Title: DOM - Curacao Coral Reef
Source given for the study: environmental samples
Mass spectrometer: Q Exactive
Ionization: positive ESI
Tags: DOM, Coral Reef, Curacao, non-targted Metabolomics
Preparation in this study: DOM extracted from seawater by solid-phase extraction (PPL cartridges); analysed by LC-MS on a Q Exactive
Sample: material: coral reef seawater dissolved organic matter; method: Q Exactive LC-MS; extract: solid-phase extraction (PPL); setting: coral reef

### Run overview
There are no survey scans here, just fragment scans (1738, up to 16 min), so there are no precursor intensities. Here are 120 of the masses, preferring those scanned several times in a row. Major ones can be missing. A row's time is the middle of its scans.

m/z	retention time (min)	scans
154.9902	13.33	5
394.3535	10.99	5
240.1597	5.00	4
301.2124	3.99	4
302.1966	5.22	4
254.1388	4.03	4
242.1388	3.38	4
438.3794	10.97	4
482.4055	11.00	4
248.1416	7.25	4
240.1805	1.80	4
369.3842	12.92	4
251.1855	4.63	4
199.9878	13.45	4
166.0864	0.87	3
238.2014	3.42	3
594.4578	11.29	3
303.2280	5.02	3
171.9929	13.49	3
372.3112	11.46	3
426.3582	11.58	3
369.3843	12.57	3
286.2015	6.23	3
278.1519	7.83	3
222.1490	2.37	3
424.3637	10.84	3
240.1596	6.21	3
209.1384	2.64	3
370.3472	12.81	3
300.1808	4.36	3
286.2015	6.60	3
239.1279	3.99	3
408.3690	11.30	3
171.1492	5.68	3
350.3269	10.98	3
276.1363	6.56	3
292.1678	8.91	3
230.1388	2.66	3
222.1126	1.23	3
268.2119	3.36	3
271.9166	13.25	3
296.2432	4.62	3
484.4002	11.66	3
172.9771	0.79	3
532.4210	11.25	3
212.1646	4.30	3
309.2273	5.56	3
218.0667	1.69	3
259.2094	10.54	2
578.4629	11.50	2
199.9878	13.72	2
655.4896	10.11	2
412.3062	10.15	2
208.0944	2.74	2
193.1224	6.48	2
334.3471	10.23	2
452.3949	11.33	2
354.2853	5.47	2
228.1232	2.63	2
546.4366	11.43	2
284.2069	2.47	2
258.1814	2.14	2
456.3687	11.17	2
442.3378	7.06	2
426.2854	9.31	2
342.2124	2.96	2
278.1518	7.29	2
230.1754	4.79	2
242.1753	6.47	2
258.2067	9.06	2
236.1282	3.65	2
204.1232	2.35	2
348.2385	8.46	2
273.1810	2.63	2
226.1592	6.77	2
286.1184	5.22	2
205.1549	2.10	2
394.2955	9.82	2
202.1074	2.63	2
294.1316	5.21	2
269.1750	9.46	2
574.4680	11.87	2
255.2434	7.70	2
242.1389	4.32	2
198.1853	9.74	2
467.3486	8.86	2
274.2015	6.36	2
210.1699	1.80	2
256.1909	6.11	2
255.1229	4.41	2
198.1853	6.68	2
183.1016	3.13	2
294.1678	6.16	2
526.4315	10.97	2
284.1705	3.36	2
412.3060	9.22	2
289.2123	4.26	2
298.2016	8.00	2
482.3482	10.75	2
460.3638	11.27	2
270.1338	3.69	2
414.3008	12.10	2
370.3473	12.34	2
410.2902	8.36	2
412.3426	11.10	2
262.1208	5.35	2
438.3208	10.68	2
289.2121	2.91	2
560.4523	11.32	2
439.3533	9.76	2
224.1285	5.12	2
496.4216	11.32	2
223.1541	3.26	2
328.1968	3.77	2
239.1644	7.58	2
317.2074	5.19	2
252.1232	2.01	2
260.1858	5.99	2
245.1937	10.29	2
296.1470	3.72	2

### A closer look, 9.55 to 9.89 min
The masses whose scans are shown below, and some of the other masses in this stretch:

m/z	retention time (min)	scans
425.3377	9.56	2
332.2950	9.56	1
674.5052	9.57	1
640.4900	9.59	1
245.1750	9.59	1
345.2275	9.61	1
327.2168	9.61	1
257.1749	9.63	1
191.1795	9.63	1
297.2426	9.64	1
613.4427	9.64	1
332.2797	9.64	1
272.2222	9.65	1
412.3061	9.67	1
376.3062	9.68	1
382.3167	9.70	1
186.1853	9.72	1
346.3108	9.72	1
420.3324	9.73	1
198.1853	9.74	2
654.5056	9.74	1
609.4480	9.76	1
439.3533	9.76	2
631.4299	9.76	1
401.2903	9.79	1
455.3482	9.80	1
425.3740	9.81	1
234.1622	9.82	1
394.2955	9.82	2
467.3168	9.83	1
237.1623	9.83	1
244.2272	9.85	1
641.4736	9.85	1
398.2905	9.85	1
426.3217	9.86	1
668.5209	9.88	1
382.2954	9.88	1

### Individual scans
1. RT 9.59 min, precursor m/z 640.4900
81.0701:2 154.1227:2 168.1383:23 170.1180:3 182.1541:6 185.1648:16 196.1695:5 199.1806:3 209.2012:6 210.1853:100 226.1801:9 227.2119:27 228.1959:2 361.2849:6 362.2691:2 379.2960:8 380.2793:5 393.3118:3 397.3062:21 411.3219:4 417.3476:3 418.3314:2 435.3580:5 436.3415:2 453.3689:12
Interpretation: Low-mass fragments fit 168.1383 C10H18NO+. Tentative formulas, best first: C35H66N3O7+, score 0.18. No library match.

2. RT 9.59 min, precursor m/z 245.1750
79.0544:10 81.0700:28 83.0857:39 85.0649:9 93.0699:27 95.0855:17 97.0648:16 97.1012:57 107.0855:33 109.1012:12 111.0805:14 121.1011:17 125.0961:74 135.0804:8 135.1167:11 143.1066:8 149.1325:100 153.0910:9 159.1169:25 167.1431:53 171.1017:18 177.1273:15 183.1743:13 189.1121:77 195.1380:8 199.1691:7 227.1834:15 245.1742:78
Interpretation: Likely formula C13H24O4 ([M+H]+, ion C13H25O4+). (p = 0.96).
Assigned peaks: 79.0544: C6H7+; 81.0700: C6H9+; 83.0857: C6H11+; 85.0649: C5H9O+; 93.0699: C7H9+; 95.0855: C7H11+; 97.0648: C6H9O+; 97.1012: C7H13+; 107.0855: C8H11+; 109.1012: C8H13+; 111.0805: C7H11O+; 125.0961: C8H13O+; 135.1167: C10H15+; 143.1066: C8H15O2+; 149.1325: C11H17+; 159.1169: C12H15+; 167.1431: C11H19O+ loss of C2H6O3; 171.1017: C9H15O3+ loss of C4H10O; 177.1273: C12H17O+; 183.1743: C12H23O+ loss of CH2O3; 189.1121: C9H17O4+ loss of C4H8; 195.1380: C12H19O2+; 199.1691: C12H23O2+ loss of CH2O2; 245.1742: C13H25O4+ precursor
Possible structures for C13H24O4 [M+H]+ (probability): 12-methoxy-12-oxododecanoic acid, COC(=O)CCCCCCCCCCC(=O)O 0.13; Brassylic acid, O=C(O)CCCCCCCCCCCC(=O)O 0.07; something else 0.80

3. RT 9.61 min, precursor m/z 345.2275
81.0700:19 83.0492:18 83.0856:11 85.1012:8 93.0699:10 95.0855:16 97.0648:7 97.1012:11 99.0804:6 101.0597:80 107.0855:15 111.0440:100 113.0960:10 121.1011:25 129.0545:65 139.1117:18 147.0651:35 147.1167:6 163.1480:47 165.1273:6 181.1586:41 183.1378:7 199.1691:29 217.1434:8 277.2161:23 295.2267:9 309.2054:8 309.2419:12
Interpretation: Likely formula C18H32O6 ([M+H]+, ion C18H33O6+). (p = 0.97).
Assigned peaks: 81.0700: C6H9+; 83.0492: C5H7O+; 83.0856: C6H11+; 85.1012: C6H13+; 93.0699: C7H9+; 95.0855: C7H11+; 97.0648: C6H9O+; 97.1012: C7H13+; 99.0804: C6H11O+; 101.0597: C5H9O2+; 107.0855: C8H11+; 111.0440: C6H7O2+; 113.0960: C7H13O+; 129.0545: C6H9O3+; 139.1117: C9H15O+; 147.0651: C6H11O4+; 147.1167: C11H15+; 163.1480: C12H19+; 165.1273: C11H17O+; 181.1586: C12H21O+; 183.1378: C11H19O2+; 199.1691: C12H23O2+; 217.1434: C11H21O4+; 309.2054: C18H29O4+ loss of 2 H2O
Possible structures for C18H32O6 [M+H]+ (probability): O=C(O)CCCCCCCCCCCOC(=O)CCCCC(=O)O (in silico) 0.12; something else 0.88

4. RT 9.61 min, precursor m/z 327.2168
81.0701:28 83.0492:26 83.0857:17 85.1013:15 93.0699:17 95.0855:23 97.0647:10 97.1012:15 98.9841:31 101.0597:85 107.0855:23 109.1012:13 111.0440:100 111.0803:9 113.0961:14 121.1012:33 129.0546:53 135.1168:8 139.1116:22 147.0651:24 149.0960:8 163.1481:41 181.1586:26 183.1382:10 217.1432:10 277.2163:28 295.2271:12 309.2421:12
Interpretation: Appears at about the same time as scan 3, and the two masses fit one molecule, C18H32O6, as [M+H]+ there and [M+H-H2O]+ here. The ion is then C18H31O5+.
Assigned peaks: 81.0701: C6H9+; 83.0492: C5H7O+; 83.0857: C6H11+; 85.1013: C6H13+; 93.0699: C7H9+; 95.0855: C7H11+; 97.0647: C6H9O+; 97.1012: C7H13+; 101.0597: C5H9O2+; 107.0855: C8H11+; 109.1012: C8H13+; 111.0440: C6H7O2+; 111.0803: C7H11O+; 113.0961: C7H13O+; 129.0546: C6H9O3+; 135.1168: C10H15+; 139.1116: C9H15O+; 147.0651: C6H11O4+; 149.0960: C10H13O+; 163.1481: C12H19+; 181.1586: C12H21O+; 183.1382: C11H19O2+; 217.1432: C11H21O4+

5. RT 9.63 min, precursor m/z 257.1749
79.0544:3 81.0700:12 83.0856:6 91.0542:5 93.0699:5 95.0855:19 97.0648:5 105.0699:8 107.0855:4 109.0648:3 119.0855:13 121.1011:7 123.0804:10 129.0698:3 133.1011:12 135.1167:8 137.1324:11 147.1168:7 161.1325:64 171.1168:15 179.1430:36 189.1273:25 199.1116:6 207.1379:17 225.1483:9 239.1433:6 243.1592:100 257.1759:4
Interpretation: Tentatively the lipid FA 13:2;O2 methyl ester (C14H24O4, [M+H]+). (p = 0.56).
Assigned peaks: 81.0700: C6H9+; 83.0856: C6H11+; 91.0542: C7H7+; 93.0699: C7H9+; 95.0855: C7H11+; 97.0648: C6H9O+; 105.0699: C8H9+; 119.0855: C9H11+; 123.0804: C8H11O+; 133.1011: C10H13+; 135.1167: C10H15+; 137.1324: C10H17+; 147.1168: C11H15+; 161.1325: C12H17+; 171.1168: C13H15+; 179.1430: C12H19O+ loss of C2H6O3; 189.1273: C13H17O+; 207.1379: C13H19O2+; 225.1483: C13H21O3+ loss of CH4O; 243.1592: C13H23O4+ loss of CH2; 257.1759: C14H25O4+ precursor

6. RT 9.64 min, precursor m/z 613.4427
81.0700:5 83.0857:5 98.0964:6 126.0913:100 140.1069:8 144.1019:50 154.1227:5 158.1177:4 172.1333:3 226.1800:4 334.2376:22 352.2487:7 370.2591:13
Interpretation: Tentative composition C33H61N2O8+. (p = 0.68).
Assigned peaks: 81.0700: C6H9+; 83.0857: C6H11+; 98.0964: C6H12N+; 126.0913: C7H12NO+; 140.1069: C8H14NO+; 144.1019: C7H14NO2+; 154.1227: C9H16NO+; 158.1177: C8H16NO2+; 334.2376: C20H32NO3+; 352.2487: C20H34NO4+; 370.2591: C20H36NO5+

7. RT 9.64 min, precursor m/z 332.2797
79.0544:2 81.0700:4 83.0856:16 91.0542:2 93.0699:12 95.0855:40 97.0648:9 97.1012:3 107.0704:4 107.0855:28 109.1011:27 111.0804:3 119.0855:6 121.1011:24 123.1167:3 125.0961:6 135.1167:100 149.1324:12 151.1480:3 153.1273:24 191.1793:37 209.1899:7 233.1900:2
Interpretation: Likely formula C18H34O4 ([M+NH4]+, ion C18H38NO4+). (p = 0.89).
Assigned peaks: 81.0700: C6H9+; 83.0856: C6H11+; 93.0699: C7H9+; 95.0855: C7H11+; 97.0648: C6H9O+; 107.0704: C4H11O3+; 107.0855: C8H11+; 109.1011: C8H13+; 119.0855: C9H11+; 125.0961: C8H13O+; 135.1167: C10H15+; 149.1324: C11H17+; 153.1273: C10H17O+
Possible structures for C18H34O4 [M+NH4]+ (probability): CC(C)CC(C)(C#CC(C)(CC(C)C)OCCO)OCCO 0.29; something else 0.71

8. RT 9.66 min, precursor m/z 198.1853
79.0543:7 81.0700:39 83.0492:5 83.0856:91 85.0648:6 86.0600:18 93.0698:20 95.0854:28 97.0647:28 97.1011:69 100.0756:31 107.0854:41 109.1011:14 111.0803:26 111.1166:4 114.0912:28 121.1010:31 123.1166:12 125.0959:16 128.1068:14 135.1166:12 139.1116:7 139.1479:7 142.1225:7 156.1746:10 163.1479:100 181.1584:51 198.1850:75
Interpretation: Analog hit: 3-hydroxylauric acid | CCCCCCCCCC(O)CC(=O)O | [M+H-H2O]+ | delta -0.9840 | +HN -O. Ion formula C12H24NO+. Most simply O replaced by NH (such as acid to amide), position undetermined.
Assigned peaks: 79.0543: C6H7+; 81.0700: C6H9+; 83.0492: C5H7O+; 83.0856: C6H11+; 85.0648: C5H9O+; 86.0600: C4H8NO+; 93.0698: C7H9+; 95.0854: C7H11+; 97.0647: C6H9O+; 97.1011: C7H13+; 100.0756: C5H10NO+ loss of C7H14; 107.0854: C8H11+; 109.1011: C8H13+ loss of C4H11NO; 111.0803: C7H11O+ loss of C5H13N; 111.1166: C8H15+ loss of C4H9NO; 114.0912: C6H12NO+ loss of C6H12; 123.1166: C9H15+ loss of C3H9NO; 125.0959: C8H13O+ loss of C4H11N; 128.1068: C7H14NO+ loss of C5H10; 135.1166: C10H15+; 139.1116: C9H15O+ loss of C3H9N; 139.1479: C10H19+ loss of C2H5NO; 142.1225: C8H16NO+ loss of C4H8; 163.1479: C12H19+ loss of H2O + NH3; 181.1584: C12H21O+ loss of NH3; 198.1850: C12H24NO+ precursor

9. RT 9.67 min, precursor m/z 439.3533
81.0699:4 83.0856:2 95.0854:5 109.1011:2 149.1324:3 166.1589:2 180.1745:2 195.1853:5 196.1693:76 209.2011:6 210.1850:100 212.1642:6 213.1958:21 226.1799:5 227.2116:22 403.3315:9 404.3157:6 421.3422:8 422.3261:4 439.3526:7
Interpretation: Composition C25H47N2O4+; not identified further. (p = 0.94).
Assigned peaks: 81.0699: C6H9+; 95.0854: C7H11+; 195.1853: C12H23N2+; 196.1693: C12H22NO+; 209.2011: C13H25N2+; 210.1850: C13H24NO+; 212.1642: C12H22NO2+; 213.1958: C12H25N2O+; 226.1799: C13H24NO2+; 227.2116: C13H27N2O+; 403.3315: C25H43N2O2+ loss of 2 H2O; 404.3157: C25H42NO3+ loss of H2O + NH3; 421.3422: C25H45N2O3+ loss of H2O; 422.3261: C25H44NO4+ loss of NH3; 439.3526: C25H47N2O4+ precursor

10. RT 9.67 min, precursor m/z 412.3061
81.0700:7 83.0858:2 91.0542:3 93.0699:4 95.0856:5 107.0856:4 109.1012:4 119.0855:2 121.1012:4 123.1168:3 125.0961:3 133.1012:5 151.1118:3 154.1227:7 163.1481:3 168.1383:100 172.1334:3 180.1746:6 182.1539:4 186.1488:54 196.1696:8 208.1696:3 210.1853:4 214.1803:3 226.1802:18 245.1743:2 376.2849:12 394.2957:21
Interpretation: Likely formula C23H41NO5 ([M+H]+, ion C23H42NO5+). (p = 0.93).
Assigned peaks: 81.0700: C6H9+; 95.0856: C7H11+; 133.1012: C10H13+; 154.1227: C9H16NO+; 168.1383: C10H18NO+; 180.1746: C12H22N+; 186.1488: C10H20NO2+; 196.1696: C12H22NO+; 210.1853: C13H24NO+; 226.1802: C13H24NO2+; 376.2849: C23H38NO3+ loss of 2 H2O; 394.2957: C23H40NO4+ loss of H2O

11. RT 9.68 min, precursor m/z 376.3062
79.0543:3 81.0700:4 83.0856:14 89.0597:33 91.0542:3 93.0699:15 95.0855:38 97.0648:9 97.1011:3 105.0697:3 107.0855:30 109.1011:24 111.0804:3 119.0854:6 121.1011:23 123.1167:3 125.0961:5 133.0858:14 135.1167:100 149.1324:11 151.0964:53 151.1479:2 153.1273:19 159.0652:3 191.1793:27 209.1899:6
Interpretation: Likely formula C20H38O5 ([M+NH4]+, ion C20H42NO5+). (p = 0.89).
Assigned peaks: 83.0856: C6H11+; 93.0699: C7H9+; 95.0855: C7H11+; 97.0648: C6H9O+; 107.0855: C8H11+; 109.1011: C8H13+; 119.0854: C9H11+; 125.0961: C8H13O+; 135.1167: C10H15+; 149.1324: C11H17+; 151.0964: C6H15O4+; 153.1273: C10H17O+; 191.1793: C14H23+

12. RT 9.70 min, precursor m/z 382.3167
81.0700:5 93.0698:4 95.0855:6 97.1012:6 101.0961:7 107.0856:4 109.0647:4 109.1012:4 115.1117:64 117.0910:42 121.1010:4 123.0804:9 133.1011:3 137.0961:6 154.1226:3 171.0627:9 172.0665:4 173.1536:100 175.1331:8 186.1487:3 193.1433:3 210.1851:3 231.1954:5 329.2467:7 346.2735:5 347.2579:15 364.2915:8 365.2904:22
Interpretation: Mass differences fit NH3 to 365.2904. Low-mass fragments fit 173.1536 C10H21O2+, 137.0961 C9H13O+, 123.0804 C8H11O+, 117.0910 C6H13O2+, 115.1117 C7H15O+, 101.0961 C6H13O+, 97.1012 C7H13+, 95.0855 C7H11+, 81.0700 C6H9+. No confident formula. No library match.

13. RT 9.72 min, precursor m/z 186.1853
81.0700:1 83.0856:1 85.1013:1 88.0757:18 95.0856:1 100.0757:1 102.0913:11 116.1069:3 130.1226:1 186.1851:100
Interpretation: Likely formula C11H23NO ([M+H]+, ion C11H24NO+). (p = 1.00).
Assigned peaks: 81.0700: C6H9+; 83.0856: C6H11+; 85.1013: C6H13+; 88.0757: C4H10NO+ loss of C7H14; 100.0757: C5H10NO+ loss of C6H14; 102.0913: C5H12NO+ loss of C6H12; 116.1069: C6H14NO+ loss of C5H10; 130.1226: C7H16NO+ loss of C4H8; 186.1851: C11H24NO+ precursor
Possible structures for C11H23NO [M+H]+ (probability): undecanamide, CCCCCCCCCCC(N)=O 0.49; something else 0.51

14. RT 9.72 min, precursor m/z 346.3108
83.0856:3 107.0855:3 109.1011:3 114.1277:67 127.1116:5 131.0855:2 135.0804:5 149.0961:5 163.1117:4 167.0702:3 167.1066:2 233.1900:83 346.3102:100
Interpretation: Likely formula C23H39NO ([M+H]+, ion C23H40NO+). (p = 0.73).
Assigned peaks: 107.0855: C8H11+; 114.1277: C7H16N+; 127.1116: C8H15O+; 135.0804: C9H11O+; 149.0961: C10H13O+; 163.1117: C11H15O+; 233.1900: C16H25O+; 346.3102: C23H40NO+ precursor

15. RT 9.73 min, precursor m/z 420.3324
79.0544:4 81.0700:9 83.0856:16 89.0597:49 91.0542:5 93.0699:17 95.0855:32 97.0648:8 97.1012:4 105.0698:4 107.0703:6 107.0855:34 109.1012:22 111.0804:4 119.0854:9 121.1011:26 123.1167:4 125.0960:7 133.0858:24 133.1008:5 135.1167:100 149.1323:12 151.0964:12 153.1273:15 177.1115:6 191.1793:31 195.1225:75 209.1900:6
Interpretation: Likely formula C22H42O6 ([M+NH4]+, ion C22H46NO6+). (p = 0.91).
Assigned peaks: 79.0544: C6H7+; 81.0700: C6H9+; 83.0856: C6H11+; 91.0542: C7H7+; 93.0699: C7H9+; 95.0855: C7H11+; 97.0648: C6H9O+; 105.0698: C8H9+; 107.0703: C4H11O3+; 107.0855: C8H11+; 109.1012: C8H13+; 111.0804: C7H11O+; 119.0854: C9H11+; 123.1167: C9H15+; 125.0960: C8H13O+; 133.1008: C10H13+; 135.1167: C10H15+; 149.1323: C11H17+; 151.0964: C6H15O4+; 153.1273: C10H17O+; 191.1793: C14H23+; 195.1225: C8H19O5+; 209.1900: C14H25O+

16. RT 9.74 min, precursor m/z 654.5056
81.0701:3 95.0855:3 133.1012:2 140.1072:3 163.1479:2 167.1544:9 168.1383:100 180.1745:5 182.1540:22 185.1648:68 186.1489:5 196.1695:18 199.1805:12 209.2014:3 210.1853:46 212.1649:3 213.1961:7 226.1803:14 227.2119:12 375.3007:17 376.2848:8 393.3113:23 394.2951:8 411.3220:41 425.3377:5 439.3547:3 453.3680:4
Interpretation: Low-mass fragments fit 168.1383 C10H18NO+, 167.1544 C10H19N2+. Tentative formulas, best first: C36H68N3O7+, score 0.19. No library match.

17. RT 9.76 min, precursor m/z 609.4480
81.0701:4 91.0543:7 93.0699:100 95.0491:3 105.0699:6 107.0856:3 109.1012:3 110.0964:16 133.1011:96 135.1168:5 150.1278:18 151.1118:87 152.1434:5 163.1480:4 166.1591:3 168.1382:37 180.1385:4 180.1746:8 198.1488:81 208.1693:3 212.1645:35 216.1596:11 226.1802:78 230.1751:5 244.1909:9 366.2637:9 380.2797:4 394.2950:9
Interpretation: Tentative composition C34H61N2O7+. (p = 0.81).
Assigned peaks: 81.0701: C6H9+; 91.0543: C7H7+; 93.0699: C7H9+; 105.0699: C8H9+; 110.0964: C7H12N+; 133.1011: C10H13+; 135.1168: C10H15+; 150.1278: C10H16N+; 151.1118: C10H15O+; 152.1434: C10H18N+; 168.1382: C10H18NO+; 180.1746: C12H22N+; 198.1488: C11H20NO2+; 212.1645: C12H22NO2+; 216.1596: C11H22NO3+; 226.1802: C13H24NO2+; 230.1751: C12H24NO3+; 244.1909: C13H26NO3+; 366.2637: C21H36NO4+; 380.2797: C22H38NO4+; 394.2950: C23H40NO4+
Possible structures for C34H57NO7 [M+NH4]+ (probability): C=CC=CC(C)C(OC(N)=O)C(C)C(O)C(C)CC(C)=CC(C)C(O)C(C)C=CC(C)CC1OC(=O)C(C)C(O)C1C 0.06; C=CC=CC(C)C(OC(N)=O)C(C)C(C)C(C)CC(C)=CC(C)C(O)C(C)C=CC(O)CC1OC(=O)C(C)C(O)C1C 0.05; something else 0.89

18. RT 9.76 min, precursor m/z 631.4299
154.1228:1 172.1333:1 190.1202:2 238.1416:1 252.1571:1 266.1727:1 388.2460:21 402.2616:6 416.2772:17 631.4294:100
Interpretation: Tentative composition C34H60N2NaO7+. This ion alone may not settle the call. (p = 0.79).
Assigned peaks: 154.1228: C9H16NO+; 190.1202: C10H17NNaO+; 238.1416: C11H21NNaO3+; 266.1727: C13H25NNaO3+; 388.2460: C21H35NNaO4+; 402.2616: C22H37NNaO4+; 416.2772: C23H39NNaO4+; 631.4294: C34H60N2NaO7+ precursor

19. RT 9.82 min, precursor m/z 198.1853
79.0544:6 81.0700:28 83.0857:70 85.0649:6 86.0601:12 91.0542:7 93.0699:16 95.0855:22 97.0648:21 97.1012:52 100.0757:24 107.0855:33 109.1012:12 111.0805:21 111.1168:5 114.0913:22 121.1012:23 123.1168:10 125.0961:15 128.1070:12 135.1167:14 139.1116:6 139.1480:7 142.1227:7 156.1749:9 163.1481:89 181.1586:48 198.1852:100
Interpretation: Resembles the [M+H-H2O]+ spectrum of 3-hydroxylauric acid (CCCCCCCCCC(O)CC(=O)O, m/z 199.1693); the precursor differs by +HN -O. Ion formula C12H24NO+. Suggests O replaced by NH (such as acid to amide).
Assigned peaks: 79.0544: C6H7+; 81.0700: C6H9+; 83.0857: C6H11+; 85.0649: C5H9O+; 86.0601: C4H8NO+; 93.0699: C7H9+; 95.0855: C7H11+; 97.0648: C6H9O+; 97.1012: C7H13+; 100.0757: C5H10NO+ loss of C7H14; 107.0855: C8H11+; 109.1012: C8H13+ loss of C4H11NO; 111.0805: C7H11O+ loss of C5H13N; 111.1168: C8H15+ loss of C4H9NO; 114.0913: C6H12NO+ loss of C6H12; 123.1168: C9H15+ loss of C3H9NO; 125.0961: C8H13O+ loss of C4H11N; 128.1070: C7H14NO+ loss of C5H10; 135.1167: C10H15+; 139.1116: C9H15O+ loss of C3H9N; 139.1480: C10H19+ loss of C2H5NO; 142.1227: C8H16NO+ loss of C4H8; 163.1481: C12H19+ loss of H2O + NH3; 181.1586: C12H21O+ loss of NH3; 198.1852: C12H24NO+ precursor

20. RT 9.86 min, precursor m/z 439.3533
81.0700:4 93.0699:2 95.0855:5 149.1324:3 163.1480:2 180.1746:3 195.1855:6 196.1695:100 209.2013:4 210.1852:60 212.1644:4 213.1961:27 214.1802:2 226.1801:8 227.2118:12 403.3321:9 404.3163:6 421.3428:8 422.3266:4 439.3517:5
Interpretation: Composition C25H47N2O4+; not identified further. (p = 0.94).
Assigned peaks: 81.0700: C6H9+; 95.0855: C7H11+; 195.1855: C12H23N2+; 196.1695: C12H22NO+; 210.1852: C13H24NO+; 212.1644: C12H22NO2+; 213.1961: C12H25N2O+; 226.1801: C13H24NO2+; 227.2118: C13H27N2O+; 403.3321: C25H43N2O2+ loss of 2 H2O; 404.3163: C25H42NO3+ loss of H2O + NH3; 421.3428: C25H45N2O3+ loss of H2O; 422.3266: C25H44NO4+ loss of NH3; 439.3517: C25H47N2O4+ precursor

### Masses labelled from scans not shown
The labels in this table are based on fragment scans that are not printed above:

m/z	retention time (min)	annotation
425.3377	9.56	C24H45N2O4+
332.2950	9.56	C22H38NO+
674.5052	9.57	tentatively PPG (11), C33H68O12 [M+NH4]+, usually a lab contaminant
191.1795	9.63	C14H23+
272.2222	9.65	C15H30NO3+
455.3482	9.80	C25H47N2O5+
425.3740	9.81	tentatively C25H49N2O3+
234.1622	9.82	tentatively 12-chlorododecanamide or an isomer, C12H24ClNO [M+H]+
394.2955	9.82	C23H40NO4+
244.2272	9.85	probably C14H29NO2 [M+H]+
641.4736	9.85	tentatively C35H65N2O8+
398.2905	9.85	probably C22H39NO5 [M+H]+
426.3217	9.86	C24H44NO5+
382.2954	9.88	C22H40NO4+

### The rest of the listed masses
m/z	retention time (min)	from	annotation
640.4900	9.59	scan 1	unassigned
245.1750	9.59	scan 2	probably C13H24O4 [M+H]+
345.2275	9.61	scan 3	probably C18H32O6 [M+H]+
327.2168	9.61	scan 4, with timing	probably [M+H-H2O]+ of the molecule that gives 345.2275 (C18H32O6)
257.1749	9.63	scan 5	tentatively FA 13:2;O2 methyl ester, C14H24O4 [M+H]+
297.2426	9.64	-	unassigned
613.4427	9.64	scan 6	tentatively C33H61N2O8+
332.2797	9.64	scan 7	probably C18H34O4 [M+NH4]+
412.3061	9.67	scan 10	probably C23H41NO5 [M+H]+
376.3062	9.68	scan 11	probably C20H38O5 [M+NH4]+
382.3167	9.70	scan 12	unassigned
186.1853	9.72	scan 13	probably C11H23NO [M+H]+
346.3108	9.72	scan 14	probably C23H39NO [M+H]+
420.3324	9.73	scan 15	probably C22H42O6 [M+NH4]+
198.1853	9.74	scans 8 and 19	C12H24NO+
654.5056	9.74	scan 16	unassigned
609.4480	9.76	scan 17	tentatively C34H61N2O7+
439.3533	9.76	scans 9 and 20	C25H47N2O4+
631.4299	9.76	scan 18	tentatively C34H60N2NaO7+
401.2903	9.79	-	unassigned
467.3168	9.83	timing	probably [2M+H]+ of the molecule that gives 234.1622 (tentatively 12-chlorododecanamide or an isomer)
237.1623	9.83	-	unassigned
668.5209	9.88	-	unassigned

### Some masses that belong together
- At 9.61 min, 2 masses probably come from one molecule, C18H32O6: 345.2275 [M+H]+ and 327.2168 [M+H-H2O]+.
- At 9.82 min, 2 masses probably come from one molecule, tentatively 12-chlorododecanamide or an isomer (C12H24ClNO): 234.1622 [M+H]+ and 467.3168 [2M+H]+.